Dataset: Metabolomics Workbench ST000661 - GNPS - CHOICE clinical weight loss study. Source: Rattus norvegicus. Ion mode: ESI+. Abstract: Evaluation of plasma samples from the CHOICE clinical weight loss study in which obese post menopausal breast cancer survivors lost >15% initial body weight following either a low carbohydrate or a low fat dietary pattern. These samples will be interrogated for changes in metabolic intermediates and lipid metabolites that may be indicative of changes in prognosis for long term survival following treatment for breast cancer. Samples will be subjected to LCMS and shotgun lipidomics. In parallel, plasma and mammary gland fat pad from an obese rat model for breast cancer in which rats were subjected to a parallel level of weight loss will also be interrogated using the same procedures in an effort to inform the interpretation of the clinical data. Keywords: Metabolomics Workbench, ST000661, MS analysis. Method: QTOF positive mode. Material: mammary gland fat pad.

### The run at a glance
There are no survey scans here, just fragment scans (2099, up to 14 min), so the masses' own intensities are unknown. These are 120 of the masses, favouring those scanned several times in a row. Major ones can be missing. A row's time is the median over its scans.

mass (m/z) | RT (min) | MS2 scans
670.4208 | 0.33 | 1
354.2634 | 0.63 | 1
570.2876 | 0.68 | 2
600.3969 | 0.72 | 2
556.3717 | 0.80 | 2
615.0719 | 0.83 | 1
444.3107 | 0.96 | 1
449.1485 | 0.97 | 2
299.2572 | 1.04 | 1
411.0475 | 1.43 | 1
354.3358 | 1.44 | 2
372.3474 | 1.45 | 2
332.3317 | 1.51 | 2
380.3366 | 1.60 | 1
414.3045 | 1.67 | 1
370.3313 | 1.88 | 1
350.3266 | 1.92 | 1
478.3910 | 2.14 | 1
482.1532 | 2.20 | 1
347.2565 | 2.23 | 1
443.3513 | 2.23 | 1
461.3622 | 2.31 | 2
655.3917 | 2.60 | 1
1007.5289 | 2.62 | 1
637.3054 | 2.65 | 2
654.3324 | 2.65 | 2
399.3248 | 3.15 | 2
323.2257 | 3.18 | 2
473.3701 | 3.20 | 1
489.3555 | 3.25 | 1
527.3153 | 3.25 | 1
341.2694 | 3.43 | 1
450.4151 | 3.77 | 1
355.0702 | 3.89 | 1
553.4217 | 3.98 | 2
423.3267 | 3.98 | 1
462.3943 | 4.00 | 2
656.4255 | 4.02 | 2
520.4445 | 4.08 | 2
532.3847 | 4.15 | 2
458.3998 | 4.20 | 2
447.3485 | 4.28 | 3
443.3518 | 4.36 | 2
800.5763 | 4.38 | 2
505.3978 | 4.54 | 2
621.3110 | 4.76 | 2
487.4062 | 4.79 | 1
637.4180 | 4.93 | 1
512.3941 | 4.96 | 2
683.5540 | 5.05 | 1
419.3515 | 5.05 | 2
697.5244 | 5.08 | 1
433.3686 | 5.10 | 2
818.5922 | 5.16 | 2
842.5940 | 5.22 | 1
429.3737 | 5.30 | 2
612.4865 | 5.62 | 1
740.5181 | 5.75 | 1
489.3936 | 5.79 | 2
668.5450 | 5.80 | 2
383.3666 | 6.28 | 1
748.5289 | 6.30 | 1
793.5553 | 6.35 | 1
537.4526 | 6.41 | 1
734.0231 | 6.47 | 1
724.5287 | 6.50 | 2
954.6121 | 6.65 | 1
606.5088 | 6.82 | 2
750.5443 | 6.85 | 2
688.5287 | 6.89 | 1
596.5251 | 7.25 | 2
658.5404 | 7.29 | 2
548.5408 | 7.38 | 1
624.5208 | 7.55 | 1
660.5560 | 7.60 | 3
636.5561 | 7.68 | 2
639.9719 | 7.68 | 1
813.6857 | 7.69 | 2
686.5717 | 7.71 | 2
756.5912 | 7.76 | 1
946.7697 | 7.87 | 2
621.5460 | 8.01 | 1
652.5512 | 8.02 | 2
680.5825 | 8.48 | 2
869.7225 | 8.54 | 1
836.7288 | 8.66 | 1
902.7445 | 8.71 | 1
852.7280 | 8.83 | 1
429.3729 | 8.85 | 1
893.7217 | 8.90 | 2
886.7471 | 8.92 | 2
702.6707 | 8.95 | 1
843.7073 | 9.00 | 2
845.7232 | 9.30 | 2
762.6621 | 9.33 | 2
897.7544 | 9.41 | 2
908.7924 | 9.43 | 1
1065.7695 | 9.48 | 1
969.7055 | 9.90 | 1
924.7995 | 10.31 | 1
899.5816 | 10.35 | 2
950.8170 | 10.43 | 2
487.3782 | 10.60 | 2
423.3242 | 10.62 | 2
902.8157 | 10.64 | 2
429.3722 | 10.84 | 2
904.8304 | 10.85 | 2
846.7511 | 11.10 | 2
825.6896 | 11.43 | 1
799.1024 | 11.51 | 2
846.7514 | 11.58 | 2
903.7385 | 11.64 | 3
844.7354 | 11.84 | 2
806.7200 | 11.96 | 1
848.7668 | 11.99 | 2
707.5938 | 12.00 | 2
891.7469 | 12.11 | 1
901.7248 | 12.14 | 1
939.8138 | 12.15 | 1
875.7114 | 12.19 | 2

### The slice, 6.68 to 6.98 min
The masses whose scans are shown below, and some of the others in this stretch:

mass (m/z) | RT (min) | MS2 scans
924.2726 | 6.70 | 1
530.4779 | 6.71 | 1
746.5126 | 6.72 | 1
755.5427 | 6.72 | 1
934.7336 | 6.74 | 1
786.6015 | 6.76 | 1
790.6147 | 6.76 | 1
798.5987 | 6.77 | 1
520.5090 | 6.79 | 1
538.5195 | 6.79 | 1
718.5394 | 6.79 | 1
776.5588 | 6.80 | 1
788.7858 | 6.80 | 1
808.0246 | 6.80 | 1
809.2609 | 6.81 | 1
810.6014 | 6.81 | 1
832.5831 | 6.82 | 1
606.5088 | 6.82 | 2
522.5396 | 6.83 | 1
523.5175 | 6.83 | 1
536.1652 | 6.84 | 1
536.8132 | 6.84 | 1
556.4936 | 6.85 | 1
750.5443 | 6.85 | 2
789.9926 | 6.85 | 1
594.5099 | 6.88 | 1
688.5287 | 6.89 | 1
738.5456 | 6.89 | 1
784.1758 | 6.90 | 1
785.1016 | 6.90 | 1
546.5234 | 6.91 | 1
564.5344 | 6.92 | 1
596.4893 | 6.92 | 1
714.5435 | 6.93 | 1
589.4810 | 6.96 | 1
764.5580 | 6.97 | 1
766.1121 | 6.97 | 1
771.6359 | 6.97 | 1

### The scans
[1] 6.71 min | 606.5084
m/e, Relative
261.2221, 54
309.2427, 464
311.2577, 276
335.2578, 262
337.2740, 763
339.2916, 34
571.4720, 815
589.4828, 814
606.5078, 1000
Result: Level 3: DG 34:4 | C37H64O5 | [M+NH4]+.
Fragment ions: 261.2221 C18H29O+; 309.2427 C19H33O3+; 311.2577 C19H35O3+; 335.2578 C21H35O3+; 337.2740 C21H37O3+; 339.2916 C21H39O3+; 571.4720 C37H63O4+ (loss of H2O + NH3); 589.4828 C37H65O5+ (loss of NH3); 606.5078 C37H68NO5+ precursor

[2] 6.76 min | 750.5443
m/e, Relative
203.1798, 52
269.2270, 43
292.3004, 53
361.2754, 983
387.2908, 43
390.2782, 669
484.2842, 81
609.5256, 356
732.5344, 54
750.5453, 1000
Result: Composition C43H77NO7P+; not identified further. Confidence 0.99. Class: Glycerophospholipids.
Fragment ions: 203.1798 C15H23+; 269.2270 C20H29+; 292.3004 C20H38N+; 361.2754 C23H37O3+; 387.2908 C25H39O3+; 484.2842 C25H43NO6P+; 609.5256 C41H69O3+; 732.5344 C43H75NO6P+ (loss of H2O); 750.5453 C43H77NO7P+ precursor

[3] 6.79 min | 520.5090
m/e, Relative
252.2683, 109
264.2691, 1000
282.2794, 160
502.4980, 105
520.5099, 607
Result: Composition C34H66NO2+; not identified further. Confidence 1.00. Class: Sphingolipids.
Fragment ions: 252.2683 C17H34N+; 264.2691 C18H34N+; 282.2794 C18H36NO+; 502.4980 C34H64NO+ (loss of H2O); 520.5099 C34H66NO2+ precursor

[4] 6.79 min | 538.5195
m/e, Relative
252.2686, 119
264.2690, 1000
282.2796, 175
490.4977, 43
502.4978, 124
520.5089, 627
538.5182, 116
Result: The fragments point to ceramide: Cer 18:1;O2/16:0, C34H67NO3, [M+H]+.
Fragment ions: 252.2686 C17H34N+; 264.2690 C18H34N+; 282.2796 C18H36NO+; 490.4977 C33H64NO+ (loss of CH4O2); 502.4978 C34H64NO+ (loss of 2 H2O); 520.5089 C34H66NO2+ (loss of H2O); 538.5182 C34H68NO3+ precursor

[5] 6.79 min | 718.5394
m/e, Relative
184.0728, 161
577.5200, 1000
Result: Composition C39H77NO8P+; not identified further. Confidence 0.96. Class: Glycerophospholipids.
Fragment ions: 184.0728 C5H15NO4P+; 577.5200 C37H69O4+

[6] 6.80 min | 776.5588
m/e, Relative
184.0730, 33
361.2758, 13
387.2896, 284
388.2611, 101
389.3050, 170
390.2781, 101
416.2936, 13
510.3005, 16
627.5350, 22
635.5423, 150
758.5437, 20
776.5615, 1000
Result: Composition C45H79NO7P+; not identified further. Confidence 0.99.
Fragment ions: 184.0730 C5H15NO4P+; 361.2758 C23H37O3+; 387.2896 C25H39O3+; 389.3050 C25H41O3+; 510.3005 C27H45NO6P+; 627.5350 C41H71O4+; 635.5423 C43H71O3+; 758.5437 C45H77NO6P+ (loss of H2O); 776.5615 C45H79NO7P+ precursor

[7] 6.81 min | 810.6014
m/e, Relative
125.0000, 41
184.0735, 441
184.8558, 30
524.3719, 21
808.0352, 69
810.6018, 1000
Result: [M+H]+ of PC 38:4, C46H84NO8P (rule-based lipid annotation).
Fragment ions: 125.0000 C2H6O4P+; 184.0735 C5H15NO4P+; 524.3719 C26H55NO7P+; 810.6018 C46H85NO8P+ precursor

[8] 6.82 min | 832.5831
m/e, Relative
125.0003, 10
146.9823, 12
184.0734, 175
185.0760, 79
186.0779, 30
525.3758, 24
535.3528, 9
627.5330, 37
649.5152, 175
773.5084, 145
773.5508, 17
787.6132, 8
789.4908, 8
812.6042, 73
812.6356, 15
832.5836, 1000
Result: Appears at about the same time as scan 7, and the two masses fit one molecule, C46H84NO8P, as [M+H]+ there and [M+Na]+ here. The ion is then C46H84NNaO8P+.
Fragment ions: 146.9823 C2H5NaO4P+; 773.5084 C43H75NaO8P+ (loss of C3H9N); 832.5836 C46H84NNaO8P+ precursor

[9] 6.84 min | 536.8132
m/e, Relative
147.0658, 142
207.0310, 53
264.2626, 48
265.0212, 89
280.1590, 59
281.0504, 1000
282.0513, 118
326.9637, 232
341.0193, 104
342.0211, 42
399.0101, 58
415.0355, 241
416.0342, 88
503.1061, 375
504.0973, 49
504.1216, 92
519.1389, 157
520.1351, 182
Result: Reads as siloxane background ion. Confidence 0.95.

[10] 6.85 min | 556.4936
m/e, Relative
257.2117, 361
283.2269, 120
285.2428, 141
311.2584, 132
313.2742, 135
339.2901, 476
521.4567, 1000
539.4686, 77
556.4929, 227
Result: DG 30:1, C33H62O5, [M+NH4]+; diacylglycerol by its class-specific fragments. Sum composition; the individual chains are not resolved.
Fragment ions: 257.2117 C15H29O3+; 283.2269 C17H31O3+; 285.2428 C17H33O3+; 311.2584 C19H35O3+; 313.2742 C19H37O3+; 339.2901 C21H39O3+; 521.4567 C33H61O4+ (loss of H2O + NH3); 539.4686 C33H63O5+ (loss of NH3); 556.4929 C33H66NO5+ precursor

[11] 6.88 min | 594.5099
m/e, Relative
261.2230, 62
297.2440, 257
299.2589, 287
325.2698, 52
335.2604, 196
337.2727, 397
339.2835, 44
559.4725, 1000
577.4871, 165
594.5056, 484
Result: DG 33:3, C36H64O5, [M+NH4]+; diacylglycerol by its class-specific fragments.
Fragment ions: 261.2230 C18H29O+; 297.2440 C18H33O3+; 299.2589 C18H35O3+; 335.2604 C21H35O3+; 337.2727 C21H37O3+; 559.4725 C36H63O4+ (loss of H2O + NH3); 577.4871 C36H65O5+ (loss of NH3); 594.5056 C36H68NO5+ precursor

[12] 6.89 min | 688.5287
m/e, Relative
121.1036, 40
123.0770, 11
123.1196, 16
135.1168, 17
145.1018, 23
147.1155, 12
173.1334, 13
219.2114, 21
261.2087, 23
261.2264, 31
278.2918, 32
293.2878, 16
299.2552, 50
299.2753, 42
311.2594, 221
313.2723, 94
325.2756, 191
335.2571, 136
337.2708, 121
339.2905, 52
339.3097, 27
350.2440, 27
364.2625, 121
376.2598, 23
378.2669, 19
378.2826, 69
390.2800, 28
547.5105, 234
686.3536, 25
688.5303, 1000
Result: C38H75NO7P+; most likely C38H74NO7P as [M+H]+. No structure assigned. Confidence 0.94.
Fragment ions: 135.1168 C10H15+; 145.1018 C11H13+; 173.1334 C13H17+; 219.2114 C16H27+; 299.2753 C22H35+; 311.2594 C19H35O3+; 313.2723 C19H37O3+; 325.2756 C20H37O3+; 335.2571 C21H35O3+; 339.2905 C21H39O3+; 350.2440 C17H37NO4P+; 376.2598 C19H39NO4P+; 378.2669 C22H36NO4+; 390.2800 C20H41NO4P+; 547.5105 C36H67O3+; 688.5303 C38H75NO7P+ precursor

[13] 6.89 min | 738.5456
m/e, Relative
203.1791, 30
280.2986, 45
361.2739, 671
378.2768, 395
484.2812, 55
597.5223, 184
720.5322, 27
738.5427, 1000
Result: C42H77NO7P+; most likely C42H76NO7P as [M+H]+. No structure assigned. Confidence 0.99. Class: Glycerophospholipids.
Fragment ions: 203.1791 C15H23+; 280.2986 C19H38N+; 361.2739 C23H37O3+; 484.2812 C25H43NO6P+; 597.5223 C40H69O3+; 720.5322 C42H75NO6P+ (loss of H2O); 738.5427 C42H77NO7P+ precursor

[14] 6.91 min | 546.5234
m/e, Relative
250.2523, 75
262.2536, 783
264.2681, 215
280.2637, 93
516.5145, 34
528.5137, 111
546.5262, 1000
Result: Composition C36H68NO2+; not identified further. Confidence 1.00.
Fragment ions: 250.2523 C17H32N+; 262.2536 C18H32N+; 264.2681 C18H34N+; 280.2637 C18H34NO+; 516.5145 C35H66NO+ (loss of CH2O); 528.5137 C36H66NO+ (loss of H2O); 546.5262 C36H68NO2+ precursor

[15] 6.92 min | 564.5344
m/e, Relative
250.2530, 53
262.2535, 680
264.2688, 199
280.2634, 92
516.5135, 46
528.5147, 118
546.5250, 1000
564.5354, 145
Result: A weak lead: Cer 36:2;O2, C36H69NO3, [M+H]+. Confidence 0.58.
Fragment ions: 250.2530 C17H32N+; 262.2535 C18H32N+; 264.2688 C18H34N+; 280.2634 C18H34NO+; 516.5135 C35H66NO+ (loss of CH4O2); 528.5147 C36H66NO+ (loss of 2 H2O); 546.5250 C36H68NO2+ (loss of H2O); 564.5354 C36H70NO3+ precursor

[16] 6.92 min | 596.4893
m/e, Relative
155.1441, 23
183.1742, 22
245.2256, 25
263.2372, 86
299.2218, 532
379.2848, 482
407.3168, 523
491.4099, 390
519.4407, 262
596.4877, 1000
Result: Level 3: TG 32:2 | C35H62O6 | [M+NH4]+.
Fragment ions: 155.1441 C10H19O+; 183.1742 C12H23O+; 245.2256 C18H29+; 263.2372 C18H31O+; 299.2218 C17H31O4+; 379.2848 C23H39O4+; 407.3168 C25H43O4+; 491.4099 C31H55O4+; 519.4407 C33H59O4+ (loss of C2H7NO2); 596.4877 C35H66NO6+ precursor

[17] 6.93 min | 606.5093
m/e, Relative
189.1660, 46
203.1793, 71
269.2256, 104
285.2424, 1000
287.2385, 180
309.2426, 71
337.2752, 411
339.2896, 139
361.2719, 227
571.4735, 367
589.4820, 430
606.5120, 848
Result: diacylglycerol; DG 34:4; C37H64O5; [M+NH4]+.
Fragment ions: 203.1793 C15H23+; 269.2256 C20H29+; 285.2424 C17H33O3+; 287.2385 C20H31O+; 309.2426 C19H33O3+; 337.2752 C21H37O3+; 339.2896 C21H39O3+; 361.2719 C23H37O3+; 571.4735 C37H63O4+ (loss of H2O + NH3); 589.4820 C37H65O5+ (loss of NH3); 606.5120 C37H68NO5+ precursor

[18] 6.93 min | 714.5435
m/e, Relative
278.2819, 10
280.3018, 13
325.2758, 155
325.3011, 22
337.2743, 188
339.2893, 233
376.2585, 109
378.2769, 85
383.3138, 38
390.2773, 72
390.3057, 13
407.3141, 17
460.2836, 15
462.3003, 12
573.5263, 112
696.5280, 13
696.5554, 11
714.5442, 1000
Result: C40H77NO7P+; most likely C40H76NO7P as [M+H]+. No structure assigned. Confidence 0.93.
Fragment ions: 280.3018 C19H38N+; 325.2758 C20H37O3+; 337.2743 C21H37O3+; 339.2893 C21H39O3+; 376.2585 C23H36O4+•; 383.3138 C23H43O4+; 407.3141 C25H43O4+; 460.2836 C23H43NO6P+; 462.3003 C23H45NO6P+; 573.5263 C38H69O3+; 714.5442 C40H77NO7P+ precursor

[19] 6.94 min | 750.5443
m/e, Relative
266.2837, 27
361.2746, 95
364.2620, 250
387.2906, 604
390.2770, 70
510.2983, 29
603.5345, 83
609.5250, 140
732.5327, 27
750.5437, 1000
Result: C43H77NO7P+; most likely C43H76NO7P as [M+H]+. No structure assigned. Confidence 0.98. Class: Glycerophospholipids.
Fragment ions: 266.2837 C18H36N+; 361.2746 C23H37O3+; 387.2906 C25H39O3+; 510.2983 C27H45NO6P+; 603.5345 C39H71O4+; 609.5250 C41H69O3+; 732.5327 C43H75NO6P+ (loss of H2O); 750.5437 C43H77NO7P+ precursor

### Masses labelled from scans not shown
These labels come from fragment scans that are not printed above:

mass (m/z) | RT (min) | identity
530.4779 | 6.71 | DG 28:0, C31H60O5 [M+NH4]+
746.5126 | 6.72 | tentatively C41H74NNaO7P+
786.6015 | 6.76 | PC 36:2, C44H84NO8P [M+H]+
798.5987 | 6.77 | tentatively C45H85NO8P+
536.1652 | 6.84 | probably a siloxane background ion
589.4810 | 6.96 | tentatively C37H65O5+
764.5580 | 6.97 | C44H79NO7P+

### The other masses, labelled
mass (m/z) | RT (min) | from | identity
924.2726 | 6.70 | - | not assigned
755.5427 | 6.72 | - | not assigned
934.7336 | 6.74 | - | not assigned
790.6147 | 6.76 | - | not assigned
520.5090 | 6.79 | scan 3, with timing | probably [M+H-H2O]+ of the molecule that gives 538.5195 (Cer 18:1;O2/16:0)
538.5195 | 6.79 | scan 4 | Cer 18:1;O2/16:0, C34H67NO3 [M+H]+
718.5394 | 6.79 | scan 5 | C39H77NO8P+
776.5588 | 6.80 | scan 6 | C45H79NO7P+
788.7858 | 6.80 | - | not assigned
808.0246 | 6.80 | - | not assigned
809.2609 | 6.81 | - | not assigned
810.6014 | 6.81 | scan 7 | PC 38:4, C46H84NO8P [M+H]+
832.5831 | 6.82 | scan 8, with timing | probably [M+Na]+ of the molecule that gives 810.6014 (PC 38:4)
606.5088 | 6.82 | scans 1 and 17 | DG 34:4, C37H64O5 [M+NH4]+
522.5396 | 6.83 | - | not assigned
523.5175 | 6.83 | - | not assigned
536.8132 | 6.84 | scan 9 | probably a siloxane background ion
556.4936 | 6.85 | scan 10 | DG 30:1, C33H62O5 [M+NH4]+
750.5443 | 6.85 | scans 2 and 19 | probably C43H76NO7P [M+H]+
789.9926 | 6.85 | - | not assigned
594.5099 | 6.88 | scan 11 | DG 33:3, C36H64O5 [M+NH4]+
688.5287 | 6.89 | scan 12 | probably C38H74NO7P [M+H]+
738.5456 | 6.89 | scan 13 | probably C42H76NO7P [M+H]+
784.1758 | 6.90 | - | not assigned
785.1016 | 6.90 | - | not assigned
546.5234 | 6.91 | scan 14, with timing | probably [M+H-H2O]+ of the molecule that gives 564.5344 (tentatively Cer 36:2;O2)
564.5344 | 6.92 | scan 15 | tentatively Cer 36:2;O2, C36H69NO3 [M+H]+
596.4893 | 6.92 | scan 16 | TG 32:2, C35H62O6 [M+NH4]+
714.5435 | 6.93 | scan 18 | probably C40H76NO7P [M+H]+
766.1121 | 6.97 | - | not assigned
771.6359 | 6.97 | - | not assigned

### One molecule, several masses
- At 6.79 min, 2 masses probably come from one molecule, Cer 18:1;O2/16:0 (C34H67NO3): 538.5195 [M+H]+ and 520.5090 [M+H-H2O]+.
- At 6.81 min, 2 masses probably come from one molecule, PC 38:4 (C46H84NO8P): 810.6014 [M+H]+ and 832.5831 [M+Na]+.
- At 6.92 min, 2 masses probably come from one molecule, tentatively Cer 36:2;O2 (C36H69NO3): 564.5344 [M+H]+ and 546.5234 [M+H-H2O]+.